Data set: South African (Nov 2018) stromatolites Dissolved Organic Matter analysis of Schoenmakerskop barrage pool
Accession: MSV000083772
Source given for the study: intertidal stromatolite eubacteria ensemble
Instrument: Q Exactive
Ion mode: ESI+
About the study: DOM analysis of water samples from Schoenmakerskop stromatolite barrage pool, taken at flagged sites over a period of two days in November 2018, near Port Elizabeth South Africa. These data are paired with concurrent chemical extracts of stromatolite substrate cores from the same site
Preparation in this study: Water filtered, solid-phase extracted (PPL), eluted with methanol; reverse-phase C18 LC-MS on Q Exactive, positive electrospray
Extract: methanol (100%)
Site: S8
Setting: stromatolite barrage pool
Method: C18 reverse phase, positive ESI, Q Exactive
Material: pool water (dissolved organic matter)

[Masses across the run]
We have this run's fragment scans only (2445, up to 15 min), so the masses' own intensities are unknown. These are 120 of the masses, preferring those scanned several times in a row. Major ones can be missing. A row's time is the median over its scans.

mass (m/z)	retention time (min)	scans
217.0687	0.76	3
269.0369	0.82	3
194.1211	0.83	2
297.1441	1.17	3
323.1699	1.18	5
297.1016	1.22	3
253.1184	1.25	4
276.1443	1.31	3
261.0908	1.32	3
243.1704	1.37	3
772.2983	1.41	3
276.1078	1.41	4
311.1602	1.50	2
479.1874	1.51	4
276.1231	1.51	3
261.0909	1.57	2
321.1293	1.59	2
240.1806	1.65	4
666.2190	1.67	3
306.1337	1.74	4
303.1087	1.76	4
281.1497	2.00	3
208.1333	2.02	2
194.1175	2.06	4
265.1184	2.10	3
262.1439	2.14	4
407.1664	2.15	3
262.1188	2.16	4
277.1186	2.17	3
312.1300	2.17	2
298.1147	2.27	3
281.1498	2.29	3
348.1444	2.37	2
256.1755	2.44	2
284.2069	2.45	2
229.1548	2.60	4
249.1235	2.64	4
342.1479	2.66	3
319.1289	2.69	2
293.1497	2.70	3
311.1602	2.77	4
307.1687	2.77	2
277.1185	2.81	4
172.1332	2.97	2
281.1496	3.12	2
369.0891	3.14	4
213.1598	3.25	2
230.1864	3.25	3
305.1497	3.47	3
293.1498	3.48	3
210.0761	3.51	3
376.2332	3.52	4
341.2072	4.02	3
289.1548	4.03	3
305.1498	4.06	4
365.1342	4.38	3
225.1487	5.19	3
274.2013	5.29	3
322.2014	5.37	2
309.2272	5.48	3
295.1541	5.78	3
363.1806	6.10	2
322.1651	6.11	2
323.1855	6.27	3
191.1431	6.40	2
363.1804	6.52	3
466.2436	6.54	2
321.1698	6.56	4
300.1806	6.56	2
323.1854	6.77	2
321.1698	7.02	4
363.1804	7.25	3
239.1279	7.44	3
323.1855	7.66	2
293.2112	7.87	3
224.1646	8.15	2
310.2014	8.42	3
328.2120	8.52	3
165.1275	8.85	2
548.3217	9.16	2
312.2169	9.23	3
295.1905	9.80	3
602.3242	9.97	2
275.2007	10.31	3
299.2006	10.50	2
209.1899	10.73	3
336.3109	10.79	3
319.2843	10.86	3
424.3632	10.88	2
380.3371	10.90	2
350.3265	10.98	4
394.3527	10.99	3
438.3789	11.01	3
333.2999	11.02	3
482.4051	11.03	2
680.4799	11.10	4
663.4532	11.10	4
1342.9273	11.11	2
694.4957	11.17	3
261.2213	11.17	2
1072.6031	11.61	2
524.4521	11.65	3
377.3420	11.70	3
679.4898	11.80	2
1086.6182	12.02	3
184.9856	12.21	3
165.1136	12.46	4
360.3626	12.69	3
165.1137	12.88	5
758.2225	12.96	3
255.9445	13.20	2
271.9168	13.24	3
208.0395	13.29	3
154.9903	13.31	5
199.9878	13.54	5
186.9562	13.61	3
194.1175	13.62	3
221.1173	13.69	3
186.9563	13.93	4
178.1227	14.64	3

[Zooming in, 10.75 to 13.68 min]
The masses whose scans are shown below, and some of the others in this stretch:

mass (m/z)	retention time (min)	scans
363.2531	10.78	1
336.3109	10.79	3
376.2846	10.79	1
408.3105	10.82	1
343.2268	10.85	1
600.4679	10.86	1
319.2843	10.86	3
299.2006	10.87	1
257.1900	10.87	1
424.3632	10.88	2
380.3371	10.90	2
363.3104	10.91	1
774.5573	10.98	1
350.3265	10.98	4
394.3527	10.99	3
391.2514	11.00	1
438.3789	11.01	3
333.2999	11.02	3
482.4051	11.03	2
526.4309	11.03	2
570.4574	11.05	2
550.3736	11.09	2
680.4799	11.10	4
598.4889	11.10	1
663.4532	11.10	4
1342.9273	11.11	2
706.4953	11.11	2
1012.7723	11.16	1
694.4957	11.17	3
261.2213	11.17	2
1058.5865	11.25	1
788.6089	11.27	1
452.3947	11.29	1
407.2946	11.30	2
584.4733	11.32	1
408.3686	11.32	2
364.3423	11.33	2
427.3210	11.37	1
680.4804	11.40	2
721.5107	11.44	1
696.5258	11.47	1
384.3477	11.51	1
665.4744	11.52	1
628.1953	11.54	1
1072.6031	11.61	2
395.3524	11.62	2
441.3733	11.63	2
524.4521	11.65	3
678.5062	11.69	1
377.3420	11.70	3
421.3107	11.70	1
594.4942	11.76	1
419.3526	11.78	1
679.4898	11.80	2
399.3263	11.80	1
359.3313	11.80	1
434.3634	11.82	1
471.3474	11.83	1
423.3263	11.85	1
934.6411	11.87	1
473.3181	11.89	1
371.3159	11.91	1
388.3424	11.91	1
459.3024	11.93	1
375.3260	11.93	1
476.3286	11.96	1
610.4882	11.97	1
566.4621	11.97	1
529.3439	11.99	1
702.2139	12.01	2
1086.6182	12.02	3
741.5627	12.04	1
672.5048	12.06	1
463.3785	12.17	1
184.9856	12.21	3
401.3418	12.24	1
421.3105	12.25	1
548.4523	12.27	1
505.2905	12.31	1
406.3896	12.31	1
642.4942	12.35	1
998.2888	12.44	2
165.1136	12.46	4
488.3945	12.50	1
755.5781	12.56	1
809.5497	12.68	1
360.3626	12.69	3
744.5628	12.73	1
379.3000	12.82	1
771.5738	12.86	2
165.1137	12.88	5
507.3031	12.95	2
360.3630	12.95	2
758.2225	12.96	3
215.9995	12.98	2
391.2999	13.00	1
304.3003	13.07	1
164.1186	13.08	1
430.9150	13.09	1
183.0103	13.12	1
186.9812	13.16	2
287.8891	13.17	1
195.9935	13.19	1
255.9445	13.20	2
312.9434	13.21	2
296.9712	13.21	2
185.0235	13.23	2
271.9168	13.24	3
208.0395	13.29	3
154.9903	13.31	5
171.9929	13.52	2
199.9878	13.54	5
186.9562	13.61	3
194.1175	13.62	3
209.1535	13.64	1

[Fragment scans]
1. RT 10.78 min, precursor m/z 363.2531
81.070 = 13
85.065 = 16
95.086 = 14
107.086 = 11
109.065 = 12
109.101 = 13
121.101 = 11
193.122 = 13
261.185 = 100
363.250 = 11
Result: Composition C22H35O4+; not identified further.
Peak assignments:
- 363.250 = C22H35O4+ precursor
- 261.185 = C17H25O2+
- 193.122 = C12H17O2+
- 109.101 = C8H13+
- 109.065 = C7H9O+
- 107.086 = C8H11+
- 95.086 = C7H11+
- 85.065 = C5H9O+
- 81.070 = C6H9+

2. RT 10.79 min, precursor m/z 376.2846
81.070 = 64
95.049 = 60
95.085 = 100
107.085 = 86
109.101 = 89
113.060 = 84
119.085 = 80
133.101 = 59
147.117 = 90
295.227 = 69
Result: Ion C23H38NO3+, likely [M+NH4]+ of C23H34O3; structure open.
Peak assignments:
- 295.227 = C18H31O3+ loss of C5H7N
- 147.117 = C11H15+
- 119.085 = C9H11+
- 113.060 = C6H9O2+
- 109.101 = C8H13+
- 107.085 = C8H11+
- 95.085 = C7H11+
- 95.049 = C6H7O+
- 81.070 = C6H9+

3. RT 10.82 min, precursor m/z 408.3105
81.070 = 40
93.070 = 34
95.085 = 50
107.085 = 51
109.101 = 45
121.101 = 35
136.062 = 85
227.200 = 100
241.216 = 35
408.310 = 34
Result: Composition C24H42NO4+; not identified further.
Peak assignments:
- 408.310 = C24H42NO4+ precursor
- 241.216 = C15H29O2+
- 227.200 = C14H27O2+
- 109.101 = C8H13+
- 107.085 = C8H11+
- 95.085 = C7H11+
- 93.070 = C7H9+
- 81.070 = C6H9+

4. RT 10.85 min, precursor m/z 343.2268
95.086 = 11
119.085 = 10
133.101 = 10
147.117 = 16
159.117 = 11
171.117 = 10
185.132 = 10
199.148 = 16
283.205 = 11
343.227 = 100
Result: Level 3: related to the [M+H-H2O]+ ion of 7-hydroxy-10-(hydroxymethyl)-4,8,11,15-tetramethylbicyclo[11.2.0]pentadeca-4,8,14-trien-6-one, CC1=CC(=O)C(O)C(C)=CC(CO)C(C)CC2C=C(C)C2CC1, with +C2H2O (+42.0106 Da). That gives C22H31O3+. Likely change: an acetyl group added. The scaffold is a hypothesis.
Peak assignments:
- 343.227 = C22H31O3+ precursor
- 283.205 = C20H27O+ loss of C2H4O2
- 199.148 = C15H19+
- 185.132 = C14H17+
- 171.117 = C13H15+
- 159.117 = C12H15+
- 147.117 = C11H15+
- 119.085 = C9H11+
- 95.086 = C7H11+

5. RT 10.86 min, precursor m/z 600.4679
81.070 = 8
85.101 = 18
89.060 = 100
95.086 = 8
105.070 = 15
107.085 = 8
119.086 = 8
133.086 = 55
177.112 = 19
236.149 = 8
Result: [M+NH4]+ of C30H62O10: Polidocanol, CCCCCCCCCCCCOCCOCCOCCOCCOCCOCCOCCOCCOCCO, or an isomer much like it.
Structure candidates for C30H62O10 [M+NH4]+, most likely first:
- Polidocanol, CCCCCCCCCCCCOCCOCCOCCOCCOCCOCCOCCOCCOCCO, p=18%
- none of these, p=82%
Peak assignments:
- 236.149 = C10H22NO5+
- 177.112 = C8H17O4+
- 119.086 = C9H11+
- 107.085 = C8H11+
- 105.070 = C8H9+
- 95.086 = C7H11+
- 89.060 = C4H9O2+
- 85.101 = C6H13+
- 81.070 = C6H9+

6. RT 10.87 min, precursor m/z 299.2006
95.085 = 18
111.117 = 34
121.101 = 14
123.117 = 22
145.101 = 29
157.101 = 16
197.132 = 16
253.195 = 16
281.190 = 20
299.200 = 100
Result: Composition C20H27O2+; not identified further.
Peak assignments:
- 299.200 = C20H27O2+ precursor
- 281.190 = C20H25O+ loss of H2O
- 253.195 = C19H25+ loss of CH2O2
- 197.132 = C15H17+
- 157.101 = C12H13+
- 145.101 = C11H13+
- 123.117 = C9H15+
- 111.117 = C8H15+
- 95.085 = C7H11+

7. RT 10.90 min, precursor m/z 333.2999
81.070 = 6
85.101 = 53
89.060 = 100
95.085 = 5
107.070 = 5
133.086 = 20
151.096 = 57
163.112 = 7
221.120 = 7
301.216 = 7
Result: Composition C19H41O4+; not identified further.
Peak assignments:
- 151.096 = C6H15O4+
- 107.070 = C4H11O3+
- 95.085 = C7H11+
- 85.101 = C6H13+
- 81.070 = C6H9+

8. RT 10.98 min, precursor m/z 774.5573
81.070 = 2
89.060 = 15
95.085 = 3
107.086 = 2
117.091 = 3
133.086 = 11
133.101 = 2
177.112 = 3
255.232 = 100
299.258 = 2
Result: Tentatively CCCCCCCCCCCCCC(=O)OCCOCCOCCOCCOCCOCCOCCOCCOCCOCCOCCOCCO or a related isomer (C38H76O14, [M+NH4]+).
Peak assignments:
- 255.232 = C16H31O2+
- 89.060 = C4H9O2+

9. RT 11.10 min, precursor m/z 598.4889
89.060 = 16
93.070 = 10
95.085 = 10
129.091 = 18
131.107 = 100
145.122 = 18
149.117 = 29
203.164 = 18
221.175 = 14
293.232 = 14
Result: By mass alone: 149.117 C7H17O3+, 145.122 C8H17O2+, 131.107 C7H15O2+, 129.091 C7H13O2+, 95.085 C7H11+, 93.070 C7H9+, 89.060 C4H9O2+. Commonly read as 89.060 (polyethylene glycol unit), though other structures fit.

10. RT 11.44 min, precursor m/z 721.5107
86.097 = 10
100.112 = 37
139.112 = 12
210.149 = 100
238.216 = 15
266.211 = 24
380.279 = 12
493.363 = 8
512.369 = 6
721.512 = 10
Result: Ion C39H69N4O8+, likely [M+H]+ of C39H68N4O8; structure open.
Peak assignments:
- 721.512 = C39H69N4O8+ precursor
- 512.369 = C27H50N3O6+
- 493.363 = C28H49N2O5+
- 380.279 = C22H38NO4+
- 266.211 = C16H28NO2+
- 238.216 = C15H28NO+
- 210.149 = C12H20NO2+
- 139.112 = C9H15O+
- 100.112 = C6H14N+
- 86.097 = C5H12N+

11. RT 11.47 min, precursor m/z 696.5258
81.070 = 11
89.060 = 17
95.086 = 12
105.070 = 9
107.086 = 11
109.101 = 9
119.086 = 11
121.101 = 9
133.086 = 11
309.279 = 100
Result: Tentatively CCCCCCCCC=CCCCCCCCC(=O)OCCOCCOCCOCCOCCOCCOCCOCCOCCO or a related isomer (C36H70O11, [M+NH4]+). A better scan would help confirm this.
Peak assignments:
- 309.279 = C20H37O2+
- 119.086 = C9H11+
- 109.101 = C8H13+
- 107.086 = C8H11+
- 105.070 = C8H9+
- 95.086 = C7H11+
- 89.060 = C4H9O2+
- 81.070 = C6H9+

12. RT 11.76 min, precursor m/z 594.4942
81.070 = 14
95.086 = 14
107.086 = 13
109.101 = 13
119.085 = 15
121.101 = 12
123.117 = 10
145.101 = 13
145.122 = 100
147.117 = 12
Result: Ion formula probably C32H68NO8+. This ion alone may not settle the call.
Peak assignments:
- 147.117 = C11H15+
- 145.122 = C8H17O2+
- 145.101 = C11H13+
- 123.117 = C9H15+
- 119.085 = C9H11+
- 109.101 = C8H13+
- 107.086 = C8H11+
- 95.086 = C7H11+
- 81.070 = C6H9+

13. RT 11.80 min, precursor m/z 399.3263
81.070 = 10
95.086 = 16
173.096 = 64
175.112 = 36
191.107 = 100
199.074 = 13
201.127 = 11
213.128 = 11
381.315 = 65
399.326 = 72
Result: Composition C27H43O2+; not identified further.
Peak assignments:
- 399.326 = C27H43O2+ precursor
- 381.315 = C27H41O+ loss of H2O
- 213.128 = C15H17O+
- 201.127 = C14H17O+
- 191.107 = C12H15O2+
- 175.112 = C12H15O+
- 173.096 = C12H13O+
- 95.086 = C7H11+
- 81.070 = C6H9+

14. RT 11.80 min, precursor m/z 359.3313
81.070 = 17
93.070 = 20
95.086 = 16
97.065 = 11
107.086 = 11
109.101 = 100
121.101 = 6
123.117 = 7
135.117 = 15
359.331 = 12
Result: Composition C25H43O+; not identified further.
Peak assignments:
- 359.331 = C25H43O+ precursor
- 135.117 = C10H15+
- 123.117 = C9H15+
- 109.101 = C8H13+
- 107.086 = C8H11+
- 97.065 = C6H9O+
- 95.086 = C7H11+
- 93.070 = C7H9+
- 81.070 = C6H9+

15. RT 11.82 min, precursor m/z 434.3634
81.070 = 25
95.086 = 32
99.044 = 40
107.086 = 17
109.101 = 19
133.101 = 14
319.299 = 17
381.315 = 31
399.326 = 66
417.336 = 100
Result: Composition C27H48NO3+; not identified further.
Peak assignments:
- 417.336 = C27H45O3+ loss of NH3
- 399.326 = C27H43O2+ loss of H2O + NH3
- 381.315 = C27H41O+ loss of 2 H2O + NH3
- 319.299 = C22H39O+
- 109.101 = C8H13+
- 107.086 = C8H11+
- 99.044 = C5H7O2+
- 95.086 = C7H11+
- 81.070 = C6H9+

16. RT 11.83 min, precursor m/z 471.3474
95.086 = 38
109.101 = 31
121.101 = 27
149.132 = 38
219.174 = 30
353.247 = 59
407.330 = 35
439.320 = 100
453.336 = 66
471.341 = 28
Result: Composition C30H47O4+; not identified further.
Structure candidates for C30H46O4 [M+H]+, most likely first:
- enoxolone, CC1(C(=O)O)CCC2(C)CCC3(C)C(=CC(=O)C4C5(C)CCC(O)C(C)(C)C5CCC43C)C2C1, p=16%
- COC1C=C2C3CC(C)(C(=O)O)CCC3(C)CCC2C2(C)CCC3C(C)(C)C(=O)CCC3(C)C12, p=7%
- Karavilagenin D, CC(CC=CC(C)(C)O)C1CCC2(C)C3C=CC45OC(=O)C3(CCC12C)C4CCC(O)C5(C)C, p=6%
- 11-Keto-beta-boswellic acid, CC1CCC2(C)CCC3(C)C(=CC(=O)C4C5(C)CCC(O)C(C)(C(=O)O)C5CCC43C)C2C1C, p=4%
- none of these, p=67%
Peak assignments:
- 471.341 = C30H47O4+ precursor
- 453.336 = C30H45O3+ loss of H2O
- 439.320 = C29H43O3+ loss of CH4O
- 407.330 = C29H43O+ loss of CH2O2 + H2O
- 353.247 = C24H33O2+
- 219.174 = C15H23O+
- 149.132 = C11H17+
- 109.101 = C8H13+
- 95.086 = C7H11+

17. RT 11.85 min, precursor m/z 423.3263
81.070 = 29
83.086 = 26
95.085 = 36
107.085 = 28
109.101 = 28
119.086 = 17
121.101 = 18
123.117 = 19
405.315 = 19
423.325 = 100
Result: Composition C29H43O2+; not identified further.
Peak assignments:
- 423.325 = C29H43O2+ precursor
- 405.315 = C29H41O+ loss of H2O
- 123.117 = C9H15+
- 119.086 = C9H11+
- 109.101 = C8H13+
- 107.085 = C8H11+
- 95.085 = C7H11+
- 83.086 = C6H11+
- 81.070 = C6H9+

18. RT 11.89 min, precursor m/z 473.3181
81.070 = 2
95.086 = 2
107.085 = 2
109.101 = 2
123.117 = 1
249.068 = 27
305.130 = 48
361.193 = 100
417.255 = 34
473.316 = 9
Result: Ion C29H46O3P+, likely [M+H]+ of C29H45O3P; structure open.
Structure candidates for C29H45O3P [M+H]+, most likely first:
- CC(C)(C)c1ccc(OP(C)(=O)Oc2ccc(C(C)(C)C)cc2C(C)(C)C)c(C(C)(C)C)c1, p=25%
- bis(2,4-ditert-butylphenyl) methyl phosphite, COP(Oc1ccc(C(C)(C)C)cc1C(C)(C)C)Oc1ccc(C(C)(C)C)cc1C(C)(C)C, p=14%
- Cc1cc(C(C)(C)C)c(OP(O)Oc2ccc(C(C)(C)C)cc2C(C)(C)C)c(C(C)(C)C)c1, p=11%
- none of these, p=50%
Peak assignments:
- 473.316 = C29H46O3P+ precursor
- 417.255 = C25H38O3P+ loss of C4H8
- 361.193 = C21H30O3P+
- 305.130 = C17H22O3P+
- 249.068 = C13H14O3P+

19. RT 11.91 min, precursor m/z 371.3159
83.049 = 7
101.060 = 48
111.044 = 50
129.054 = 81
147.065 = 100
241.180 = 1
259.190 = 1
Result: Putatively Di(2-ethylhexyl) adipate (C22H42O4, [M+H]+): CCCCC(CC)COC(=O)CCCCC(=O)OCC(CC)CCCC.
Peak assignments:
- 259.190 = C14H27O4+
- 241.180 = C14H25O3+
- 147.065 = C6H11O4+
- 129.054 = C6H9O3+
- 111.044 = C6H7O2+
- 101.060 = C5H9O2+

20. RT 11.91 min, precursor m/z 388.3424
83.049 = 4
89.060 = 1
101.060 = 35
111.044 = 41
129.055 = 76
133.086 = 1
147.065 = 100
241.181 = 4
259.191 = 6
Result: Appears at about the same time as scan 19, and the two masses fit one molecule, C22H42O4, as [M+H]+ there and [M+NH4]+ here. The ion is then C22H46NO4+.
Peak assignments:
- 259.191 = C14H27O4+
- 147.065 = C6H11O4+
- 129.055 = C6H9O3+
- 111.044 = C6H7O2+
- 101.060 = C5H9O2+
- 83.049 = C5H7O+

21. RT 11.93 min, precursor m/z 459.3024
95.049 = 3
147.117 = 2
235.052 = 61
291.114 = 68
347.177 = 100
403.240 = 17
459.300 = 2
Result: Ion C28H44O3P+, likely [M+H]+ of C28H43O3P; structure open.
Structure candidates for C28H43O3P [M+H]+, most likely first:
- bis(2,4-ditert-butylphenyl) hydrogen phosphite, CC(C)(C)c1ccc(OP(O)Oc2ccc(C(C)(C)C)cc2C(C)(C)C)c(C(C)(C)C)c1, p=49%
- bis(3,5-ditert-butylphenyl) hydrogen phosphite, CC(C)(C)c1cc(OP(O)Oc2cc(C(C)(C)C)cc(C(C)(C)C)c2)cc(C(C)(C)C)c1, p=3%
- bis(3,4-ditert-butylphenyl) hydrogen phosphite, CC(C)(C)c1ccc(OP(O)Oc2ccc(C(C)(C)C)c(C(C)(C)C)c2)cc1C(C)(C)C, p=3%
- none of these, p=45%
Peak assignments:
- 459.300 = C28H44O3P+ precursor
- 403.240 = C24H36O3P+ loss of C4H8
- 347.177 = C20H28O3P+
- 291.114 = C16H20O3P+
- 235.052 = C12H12O3P+

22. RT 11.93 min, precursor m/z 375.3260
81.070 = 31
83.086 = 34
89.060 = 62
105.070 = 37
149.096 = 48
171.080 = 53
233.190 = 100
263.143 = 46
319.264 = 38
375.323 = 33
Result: Composition C25H43O2+; not identified further.
Peak assignments:
- 375.323 = C25H43O2+ precursor
- 319.264 = C21H35O2+ loss of C4H8
- 233.190 = C16H25O+
- 149.096 = C10H13O+
- 105.070 = C8H9+
- 83.086 = C6H11+
- 81.070 = C6H9+

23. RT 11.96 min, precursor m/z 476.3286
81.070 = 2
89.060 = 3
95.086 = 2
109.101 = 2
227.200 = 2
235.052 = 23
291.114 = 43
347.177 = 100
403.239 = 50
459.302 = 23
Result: Elutes with scan 21, and together they fit one molecule, C28H43O3P, as [M+H]+ there and [M+NH4]+ here. [M+NH4]+ of C28H43O3P; best candidate, uncertain: bis(2,4-ditert-butylphenyl) hydrogen phosphite, CC(C)(C)c1ccc(OP(O)Oc2ccc(C(C)(C)C)cc2C(C)(C)C)c(C(C)(C)C)c1. Class: Benzene and substituted derivatives.
Structure candidates for C28H43O3P [M+NH4]+, most likely first:
- bis(2,4-ditert-butylphenyl) hydrogen phosphite, CC(C)(C)c1ccc(OP(O)Oc2ccc(C(C)(C)C)cc2C(C)(C)C)c(C(C)(C)C)c1, p=56%
- none of these, p=44%
Peak assignments:
- 459.302 = C28H44O3P+ loss of NH3
- 403.239 = C24H36O3P+ loss of C4H11N
- 347.177 = C20H28O3P+
- 291.114 = C16H20O3P+
- 235.052 = C12H12O3P+

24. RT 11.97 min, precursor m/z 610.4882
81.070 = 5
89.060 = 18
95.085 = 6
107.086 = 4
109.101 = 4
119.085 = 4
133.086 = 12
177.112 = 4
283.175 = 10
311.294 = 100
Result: Ion C32H68NO9+, likely [M+NH4]+ of C32H64O9; structure open.
Structure candidates for C32H64O9 [M+NH4]+, most likely first:
- CCCCCCCCCCCCCCCCCC(=O)OCCOCCOCCOCCOCCOCCOCCO, p=48%
- none of these, p=52%
Peak assignments:
- 311.294 = C20H39O2+
- 283.175 = C12H27O7+
- 107.086 = C8H11+
- 95.085 = C7H11+
- 81.070 = C6H9+

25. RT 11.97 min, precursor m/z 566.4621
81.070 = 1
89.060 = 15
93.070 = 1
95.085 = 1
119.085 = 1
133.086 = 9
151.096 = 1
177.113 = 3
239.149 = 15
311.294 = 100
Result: Ion C30H64NO8+, likely [M+NH4]+ of C30H60O8; structure open. Class: Fatty Acyls.
Structure candidates for C30H60O8 [M+NH4]+, most likely first:
- CCCCCCCCCCCCCCCCCC(=O)OCCOCCOCCOCCOCCOCCO, p=26%
- CCCCCCCCCCCCCCCCC(CCOCCOCCOCCOCCOCCO)C(=O)O, p=5%
- none of these, p=69%
Peak assignments:
- 311.294 = C20H39O2+
- 239.149 = C10H23O6+

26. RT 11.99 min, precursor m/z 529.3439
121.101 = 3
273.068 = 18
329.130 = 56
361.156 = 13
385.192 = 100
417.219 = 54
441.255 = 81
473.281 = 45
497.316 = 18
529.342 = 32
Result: Precursor loses CH4O to 497.316, C4H8 to 473.281. Tentative formulas, best first: C32H50O4P+, score 0.71. Assuming C32H50O4P+: peaks explained: 497.316 C31H46O3P+, 473.281 C28H42O4P+, 441.255 C27H38O3P+, 417.219 C24H34O4P+, 385.192 C23H30O3P+, 361.156 C20H26O4P+, 329.130 C19H22O3P+, 273.068 C15H14O3P+.

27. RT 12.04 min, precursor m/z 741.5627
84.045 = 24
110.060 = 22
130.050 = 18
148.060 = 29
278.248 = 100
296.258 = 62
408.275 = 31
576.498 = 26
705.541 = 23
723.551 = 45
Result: Ion formula probably C41H77N2O9+.
Peak assignments:
- 723.551 = C41H75N2O8+ loss of H2O
- 705.541 = C41H73N2O7+ loss of 2 H2O
- 576.498 = C36H66NO4+
- 408.275 = C23H38NO5+
- 296.258 = C18H34NO2+
- 278.248 = C18H32NO+
- 148.060 = C5H10NO4+
- 130.050 = C5H8NO3+
- 110.060 = C6H8NO+
- 84.045 = C4H6NO+

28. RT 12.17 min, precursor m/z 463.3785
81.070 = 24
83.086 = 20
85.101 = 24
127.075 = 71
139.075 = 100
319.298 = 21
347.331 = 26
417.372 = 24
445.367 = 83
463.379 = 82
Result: Composition C29H51O4+; not identified further.
Peak assignments:
- 463.379 = C29H51O4+ precursor
- 445.367 = C29H49O3+ loss of H2O
- 417.372 = C28H49O2+ loss of CH2O2
- 347.331 = C24H43O+
- 139.075 = C8H11O2+
- 127.075 = C7H11O2+
- 85.101 = C6H13+
- 83.086 = C6H11+
- 81.070 = C6H9+

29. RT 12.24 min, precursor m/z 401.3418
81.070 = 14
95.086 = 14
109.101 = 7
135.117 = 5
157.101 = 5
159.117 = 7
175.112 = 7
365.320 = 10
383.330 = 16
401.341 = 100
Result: Neutral formula C27H44O2 ([M+H]+); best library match 7-Oxocholesterol, SMILES CC(C)CCCC(C)C1CCC2C3C(=O)C=C4CC(O)CCC4(C)C3CCC12C. Could also be Calcidiol (C=C1CCC(O)CC1=CC=C1CCCC2(C)C1CCC2C(C)CCCC(C)(C)O).
Peak assignments:
- 401.341 = C27H45O2+ precursor
- 383.330 = C27H43O+ loss of H2O
- 365.320 = C27H41+ loss of 2 H2O
- 175.112 = C12H15O+
- 159.117 = C12H15+
- 157.101 = C12H13+
- 135.117 = C10H15+
- 109.101 = C8H13+
- 95.086 = C7H11+
- 81.070 = C6H9+

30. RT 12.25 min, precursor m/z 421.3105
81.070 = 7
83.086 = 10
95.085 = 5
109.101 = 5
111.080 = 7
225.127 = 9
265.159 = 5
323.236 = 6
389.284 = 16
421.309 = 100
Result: Ion formula probably C29H41O2+.
Peak assignments:
- 421.309 = C29H41O2+ precursor
- 389.284 = C28H37O+ loss of CH4O
- 323.236 = C23H31O+ loss of C6H10O
- 265.159 = C19H21O+
- 225.127 = C16H17O+
- 111.080 = C7H11O+
- 109.101 = C8H13+
- 95.085 = C7H11+
- 83.086 = C6H11+
- 81.070 = C6H9+

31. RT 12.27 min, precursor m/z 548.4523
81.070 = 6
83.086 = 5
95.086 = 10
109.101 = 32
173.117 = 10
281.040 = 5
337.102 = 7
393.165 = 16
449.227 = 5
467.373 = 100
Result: Ion C30H62NO7+, likely [M+NH4]+ of C30H58O7; structure open.
Peak assignments:
- 467.373 = C28H51O5+
- 173.117 = C9H17O3+
- 109.101 = C8H13+
- 95.086 = C7H11+
- 83.086 = C6H11+
- 81.070 = C6H9+

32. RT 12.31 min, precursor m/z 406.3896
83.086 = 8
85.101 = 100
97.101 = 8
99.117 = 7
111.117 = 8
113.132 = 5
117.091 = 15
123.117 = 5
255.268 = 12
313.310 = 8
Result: Ion C23H52NO4+, likely [M+NH4]+ of C23H48O4; structure open.
Structure candidates for C23H48O4 [M+NH4]+, most likely first:
- CCCCCCCCCCCCCCOCC(C)OCC(C)OCC(C)O, p=23%
- 2-[2-(2-tetradecoxypropoxy)propoxy]propan-1-ol, CCCCCCCCCCCCCCOC(C)COC(C)COC(C)CO, p=3%
- none of these, p=74%
Peak assignments:
- 313.310 = C20H41O2+
- 123.117 = C9H15+
- 117.091 = C6H13O2+
- 113.132 = C8H17+
- 111.117 = C8H15+
- 99.117 = C7H15+
- 97.101 = C7H13+
- 85.101 = C6H13+
- 83.086 = C6H11+

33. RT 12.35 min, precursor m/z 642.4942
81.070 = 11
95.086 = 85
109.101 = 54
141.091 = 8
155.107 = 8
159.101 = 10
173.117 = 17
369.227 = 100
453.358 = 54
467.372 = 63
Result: Ion C36H68NO8+, likely [M+NH4]+ of C36H64O8; structure open. Class: Glycerolipids.
Peak assignments:
- 467.372 = C28H51O5+
- 453.358 = C27H49O5+
- 369.227 = C20H33O6+
- 173.117 = C9H17O3+
- 159.101 = C8H15O3+
- 155.107 = C9H15O2+
- 141.091 = C8H13O2+
- 109.101 = C8H13+
- 95.086 = C7H11+
- 81.070 = C6H9+

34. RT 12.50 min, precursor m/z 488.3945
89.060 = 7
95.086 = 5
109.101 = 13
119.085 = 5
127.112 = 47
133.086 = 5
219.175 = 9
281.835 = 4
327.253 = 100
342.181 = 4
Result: Ion formula probably C27H54NO6+.
Peak assignments:
- 327.253 = C19H35O4+
- 219.175 = C15H23O+
- 127.112 = C8H15O+
- 119.085 = C9H11+
- 109.101 = C8H13+
- 95.086 = C7H11+

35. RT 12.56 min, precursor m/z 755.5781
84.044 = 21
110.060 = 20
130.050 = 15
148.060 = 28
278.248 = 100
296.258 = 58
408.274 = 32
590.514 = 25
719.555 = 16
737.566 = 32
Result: Best formula C42H78N2O9 as [M+H]+; not identified further.
Peak assignments:
- 737.566 = C42H77N2O8+ loss of H2O
- 719.555 = C42H75N2O7+ loss of 2 H2O
- 590.514 = C37H68NO4+
- 408.274 = C23H38NO5+
- 296.258 = C18H34NO2+
- 278.248 = C18H32NO+
- 148.060 = C5H10NO4+
- 130.050 = C5H8NO3+
- 110.060 = C6H8NO+
- 84.044 = C4H6NO+

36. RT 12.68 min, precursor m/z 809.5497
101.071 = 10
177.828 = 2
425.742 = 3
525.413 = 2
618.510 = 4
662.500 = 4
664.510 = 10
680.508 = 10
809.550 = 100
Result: Precursor loses C5H7NO3 to 680.508. By mass alone: 101.071 C4H9N2O+.

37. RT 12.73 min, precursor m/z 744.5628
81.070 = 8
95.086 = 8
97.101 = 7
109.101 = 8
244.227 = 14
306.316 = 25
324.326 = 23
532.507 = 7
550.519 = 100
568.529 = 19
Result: Ion C41H78NO10+, likely [M+H]+ of C41H77NO10; structure open. Class: Sphingolipids.
Structure candidates for C41H77NO10 [M+H]+, most likely first:
- CCCCCCCCCCCCC(O)C(=O)NC(COC1OC(C(=O)O)C(O)C(O)C1O)C(O)CCCCCCCCCC1CC1CCCCCC, p=50%
- none of these, p=50%
Peak assignments:
- 568.529 = C35H70NO4+
- 550.519 = C35H68NO3+
- 532.507 = C35H66NO2+
- 324.326 = C21H42NO+
- 306.316 = C21H40N+
- 244.227 = C14H30NO2+
- 109.101 = C8H13+
- 97.101 = C7H13+
- 95.086 = C7H11+
- 81.070 = C6H9+

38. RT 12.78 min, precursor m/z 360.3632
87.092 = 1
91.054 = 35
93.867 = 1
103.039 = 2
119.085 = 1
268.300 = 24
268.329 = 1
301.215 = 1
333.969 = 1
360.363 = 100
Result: [M]+ of C25H46N: Cetalkonium, CCCCCCCCCCCCCCCC[N+](C)(C)Cc1ccccc1, or an isomer much like it.
Peak assignments:
- 360.363 = C25H46N+ precursor
- 268.300 = C18H38N+ loss of C7H8
- 91.054 = C7H7+

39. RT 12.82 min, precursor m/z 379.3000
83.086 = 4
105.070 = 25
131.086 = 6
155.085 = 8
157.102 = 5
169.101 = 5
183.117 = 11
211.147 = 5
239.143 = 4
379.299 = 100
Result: Composition C27H39O+; not identified further. A better scan would help confirm this.
Peak assignments:
- 379.299 = C27H39O+ precursor
- 239.143 = C17H19O+
- 211.147 = C16H19+
- 183.117 = C14H15+
- 169.101 = C13H13+
- 157.102 = C12H13+
- 155.085 = C12H11+
- 131.086 = C10H11+
- 105.070 = C8H9+
- 83.086 = C6H11+

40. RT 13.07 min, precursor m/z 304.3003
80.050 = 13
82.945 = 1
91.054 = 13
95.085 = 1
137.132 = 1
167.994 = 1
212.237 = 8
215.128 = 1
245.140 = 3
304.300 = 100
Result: Tentatively Benzododecinium, CCCCCCCCCCCC[N+](C)(C)Cc1ccccc1 or a related isomer (C21H38N, [M]+).
Peak assignments:
- 304.300 = C21H38N+ precursor
- 212.237 = C14H30N+ loss of C7H8
- 137.132 = C10H17+
- 95.085 = C7H11+
- 91.054 = C7H7+
- 80.050 = C5H6N+

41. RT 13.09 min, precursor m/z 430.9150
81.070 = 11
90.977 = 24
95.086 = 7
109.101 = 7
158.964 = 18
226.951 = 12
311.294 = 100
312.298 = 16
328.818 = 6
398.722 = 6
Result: Likely salt cluster ion. A better scan would help confirm this.

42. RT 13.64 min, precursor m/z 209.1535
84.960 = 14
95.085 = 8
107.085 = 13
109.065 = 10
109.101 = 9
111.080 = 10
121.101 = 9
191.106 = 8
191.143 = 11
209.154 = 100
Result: Composition C13H21O2+; not identified further.
Peak assignments:
- 209.154 = C13H21O2+ precursor
- 191.143 = C13H19O+ loss of H2O
- 111.080 = C7H11O+ loss of C6H10O
- 109.101 = C8H13+
- 109.065 = C7H9O+
- 107.085 = C8H11+
- 95.085 = C7H11+

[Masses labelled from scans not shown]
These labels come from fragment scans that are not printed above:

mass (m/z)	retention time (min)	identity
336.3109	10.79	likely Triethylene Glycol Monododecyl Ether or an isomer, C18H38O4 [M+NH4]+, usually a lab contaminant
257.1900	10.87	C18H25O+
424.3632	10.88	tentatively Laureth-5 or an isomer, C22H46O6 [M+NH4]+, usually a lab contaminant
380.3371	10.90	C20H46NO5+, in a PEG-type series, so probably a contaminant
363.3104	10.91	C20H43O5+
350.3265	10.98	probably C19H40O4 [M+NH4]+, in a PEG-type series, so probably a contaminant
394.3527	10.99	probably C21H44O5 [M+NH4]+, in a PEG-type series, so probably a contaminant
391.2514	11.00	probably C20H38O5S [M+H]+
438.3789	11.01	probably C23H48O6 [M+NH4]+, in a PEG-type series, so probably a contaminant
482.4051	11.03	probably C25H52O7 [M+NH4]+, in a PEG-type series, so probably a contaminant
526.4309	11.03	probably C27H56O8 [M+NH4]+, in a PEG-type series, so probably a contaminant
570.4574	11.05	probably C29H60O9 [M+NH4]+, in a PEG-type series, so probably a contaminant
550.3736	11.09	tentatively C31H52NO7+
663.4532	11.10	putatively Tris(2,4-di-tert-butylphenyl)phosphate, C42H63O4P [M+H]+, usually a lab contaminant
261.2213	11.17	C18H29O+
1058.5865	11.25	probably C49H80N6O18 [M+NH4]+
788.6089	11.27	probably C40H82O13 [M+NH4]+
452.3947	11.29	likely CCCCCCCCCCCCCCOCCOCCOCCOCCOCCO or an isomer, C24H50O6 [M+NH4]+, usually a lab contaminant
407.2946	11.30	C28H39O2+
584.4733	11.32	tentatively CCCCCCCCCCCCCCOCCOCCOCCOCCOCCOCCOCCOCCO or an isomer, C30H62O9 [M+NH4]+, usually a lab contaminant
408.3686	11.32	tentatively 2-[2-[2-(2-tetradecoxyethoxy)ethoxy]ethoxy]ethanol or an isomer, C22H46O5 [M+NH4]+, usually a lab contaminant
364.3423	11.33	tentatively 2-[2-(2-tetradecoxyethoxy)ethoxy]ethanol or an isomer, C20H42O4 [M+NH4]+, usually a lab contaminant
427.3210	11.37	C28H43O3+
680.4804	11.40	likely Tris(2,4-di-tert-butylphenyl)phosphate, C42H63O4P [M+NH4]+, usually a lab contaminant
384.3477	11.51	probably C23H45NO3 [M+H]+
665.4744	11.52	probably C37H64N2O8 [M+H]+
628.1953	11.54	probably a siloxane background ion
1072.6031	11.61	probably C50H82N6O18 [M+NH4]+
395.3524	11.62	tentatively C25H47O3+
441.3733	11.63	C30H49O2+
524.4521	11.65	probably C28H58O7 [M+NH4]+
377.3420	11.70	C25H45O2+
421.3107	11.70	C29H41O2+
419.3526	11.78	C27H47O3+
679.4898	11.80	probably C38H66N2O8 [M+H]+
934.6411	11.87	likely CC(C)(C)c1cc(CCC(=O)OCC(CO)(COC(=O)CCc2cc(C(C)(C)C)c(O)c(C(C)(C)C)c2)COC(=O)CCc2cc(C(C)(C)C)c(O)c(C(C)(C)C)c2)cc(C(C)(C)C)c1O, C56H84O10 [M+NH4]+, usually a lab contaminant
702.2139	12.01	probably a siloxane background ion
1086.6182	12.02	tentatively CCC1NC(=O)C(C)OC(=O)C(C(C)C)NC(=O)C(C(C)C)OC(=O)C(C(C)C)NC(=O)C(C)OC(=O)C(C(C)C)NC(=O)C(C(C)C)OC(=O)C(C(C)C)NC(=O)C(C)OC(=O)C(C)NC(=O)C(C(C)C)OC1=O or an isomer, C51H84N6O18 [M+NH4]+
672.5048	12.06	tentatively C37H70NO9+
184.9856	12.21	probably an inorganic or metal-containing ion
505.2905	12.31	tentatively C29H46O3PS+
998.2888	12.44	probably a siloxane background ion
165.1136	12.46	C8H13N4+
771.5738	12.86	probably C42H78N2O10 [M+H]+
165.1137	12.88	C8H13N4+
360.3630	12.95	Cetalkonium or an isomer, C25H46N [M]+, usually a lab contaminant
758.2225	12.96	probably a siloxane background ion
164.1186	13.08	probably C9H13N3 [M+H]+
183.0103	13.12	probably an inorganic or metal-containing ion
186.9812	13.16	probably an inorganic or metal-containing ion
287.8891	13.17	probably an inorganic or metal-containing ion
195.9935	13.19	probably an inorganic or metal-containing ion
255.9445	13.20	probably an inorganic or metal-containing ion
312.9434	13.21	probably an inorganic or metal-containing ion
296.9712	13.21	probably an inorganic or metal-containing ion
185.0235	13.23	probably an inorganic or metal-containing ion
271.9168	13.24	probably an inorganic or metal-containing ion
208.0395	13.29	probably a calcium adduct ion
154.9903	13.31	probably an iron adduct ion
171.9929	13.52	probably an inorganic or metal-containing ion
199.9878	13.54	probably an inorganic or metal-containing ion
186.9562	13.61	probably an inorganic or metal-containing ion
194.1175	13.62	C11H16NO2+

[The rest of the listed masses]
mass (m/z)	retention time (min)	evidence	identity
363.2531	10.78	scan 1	C22H35O4+
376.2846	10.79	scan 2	probably C23H34O3 [M+NH4]+
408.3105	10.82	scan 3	C24H42NO4+
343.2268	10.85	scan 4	C22H31O3+
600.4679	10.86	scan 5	Polidocanol or an isomer, C30H62O10 [M+NH4]+, usually a lab contaminant
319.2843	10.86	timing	probably [M+H]+ of the molecule that gives 336.3109 (likely Triethylene Glycol Monododecyl Ether or an isomer), usually a lab contaminant
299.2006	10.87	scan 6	C20H27O2+
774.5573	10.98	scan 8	tentatively CCCCCCCCCCCCCC(=O)OCCOCCOCCOCCOCCOCCOCCOCCOCCOCCOCCOCCO or an isomer, C38H76O14 [M+NH4]+, usually a lab contaminant
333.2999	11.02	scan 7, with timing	probably [M+H]+ of the molecule that gives 350.3265 (C19H40O4), in a PEG-type series, so probably a contaminant
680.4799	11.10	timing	probably [M+NH4]+ of the molecule that gives 663.4532 (putatively Tris(2,4-di-tert-butylphenyl)phosphate), usually a lab contaminant
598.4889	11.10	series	probably a PEG-type polymer or detergent, in a series with steps of C2H4O
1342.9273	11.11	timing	probably [2M+NH4]+ of the molecule that gives 663.4532 (putatively Tris(2,4-di-tert-butylphenyl)phosphate), usually a lab contaminant
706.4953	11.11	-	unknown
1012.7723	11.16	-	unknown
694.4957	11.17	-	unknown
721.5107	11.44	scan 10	probably C39H68N4O8 [M+H]+
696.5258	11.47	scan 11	tentatively CCCCCCCCC=CCCCCCCCC(=O)OCCOCCOCCOCCOCCOCCOCCOCCOCCO or an isomer, C36H70O11 [M+NH4]+, usually a lab contaminant
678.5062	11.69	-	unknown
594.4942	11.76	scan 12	tentatively C32H68NO8+
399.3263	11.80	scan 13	C27H43O2+
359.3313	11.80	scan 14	C25H43O+
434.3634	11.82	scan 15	C27H48NO3+
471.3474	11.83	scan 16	C30H47O4+
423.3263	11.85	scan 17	C29H43O2+
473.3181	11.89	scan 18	probably C29H45O3P [M+H]+
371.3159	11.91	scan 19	putatively Di(2-ethylhexyl) adipate, C22H42O4 [M+H]+, usually a lab contaminant
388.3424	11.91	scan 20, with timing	probably [M+NH4]+ of the molecule that gives 371.3159 (putatively Di(2-ethylhexyl) adipate), usually a lab contaminant
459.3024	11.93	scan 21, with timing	probably [M+H]+ of the molecule that gives 476.3286 (C28H43O3P), usually a lab contaminant
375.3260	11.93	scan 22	C25H43O2+
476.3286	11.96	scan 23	tentatively bis(2,4-ditert-butylphenyl) hydrogen phosphite, C28H43O3P [M+NH4]+, usually a lab contaminant
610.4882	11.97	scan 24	probably C32H64O9 [M+NH4]+
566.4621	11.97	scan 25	probably C30H60O8 [M+NH4]+
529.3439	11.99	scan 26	unknown
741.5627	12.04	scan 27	tentatively C41H77N2O9+
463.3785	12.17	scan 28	C29H51O4+
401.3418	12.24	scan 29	putatively 7-Oxocholesterol or an isomer, C27H44O2 [M+H]+
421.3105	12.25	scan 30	tentatively C29H41O2+
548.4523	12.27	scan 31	probably C30H58O7 [M+NH4]+
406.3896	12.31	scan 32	probably C23H48O4 [M+NH4]+
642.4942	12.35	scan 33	probably C36H64O8 [M+NH4]+
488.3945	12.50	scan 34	tentatively C27H54NO6+
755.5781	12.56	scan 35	probably C42H78N2O9 [M+H]+
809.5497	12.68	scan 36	unknown
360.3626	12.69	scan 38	Cetalkonium or an isomer, C25H46N [M]+, usually a lab contaminant
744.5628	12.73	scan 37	probably C41H77NO10 [M+H]+
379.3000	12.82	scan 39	probably C27H39O+
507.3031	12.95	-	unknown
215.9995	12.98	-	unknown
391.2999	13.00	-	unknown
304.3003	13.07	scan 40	tentatively Benzododecinium or an isomer, C21H38N [M]+, usually a lab contaminant
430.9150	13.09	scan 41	probably a salt cluster ion
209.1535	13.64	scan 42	C13H21O2+

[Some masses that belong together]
- At 10.79 min, 2 masses probably come from one molecule, likely Triethylene Glycol Monododecyl Ether or an isomer (C18H38O4), usually a lab contaminant: 336.3109 [M+NH4]+ and 319.2843 [M+H]+.
- At 10.98 min, 2 masses probably come from one molecule, C19H40O4, in a PEG-type series, so probably a contaminant: 350.3265 [M+NH4]+ and 333.2999 [M+H]+.
- At 11.10 min, 3 masses probably come from one molecule, putatively Tris(2,4-di-tert-butylphenyl)phosphate (C42H63O4P), usually a lab contaminant: 663.4532 [M+H]+, 680.4799 [M+NH4]+ and 1342.9273 [2M+NH4]+.
- At 11.91 min, 2 masses probably come from one molecule, putatively Di(2-ethylhexyl) adipate (C22H42O4), usually a lab contaminant: 371.3159 [M+H]+ and 388.3424 [M+NH4]+.
- At 11.96 min, 2 masses probably come from one molecule, tentatively bis(2,4-ditert-butylphenyl) hydrogen phosphite (C28H43O3P), usually a lab contaminant: 476.3286 [M+NH4]+ and 459.3024 [M+H]+.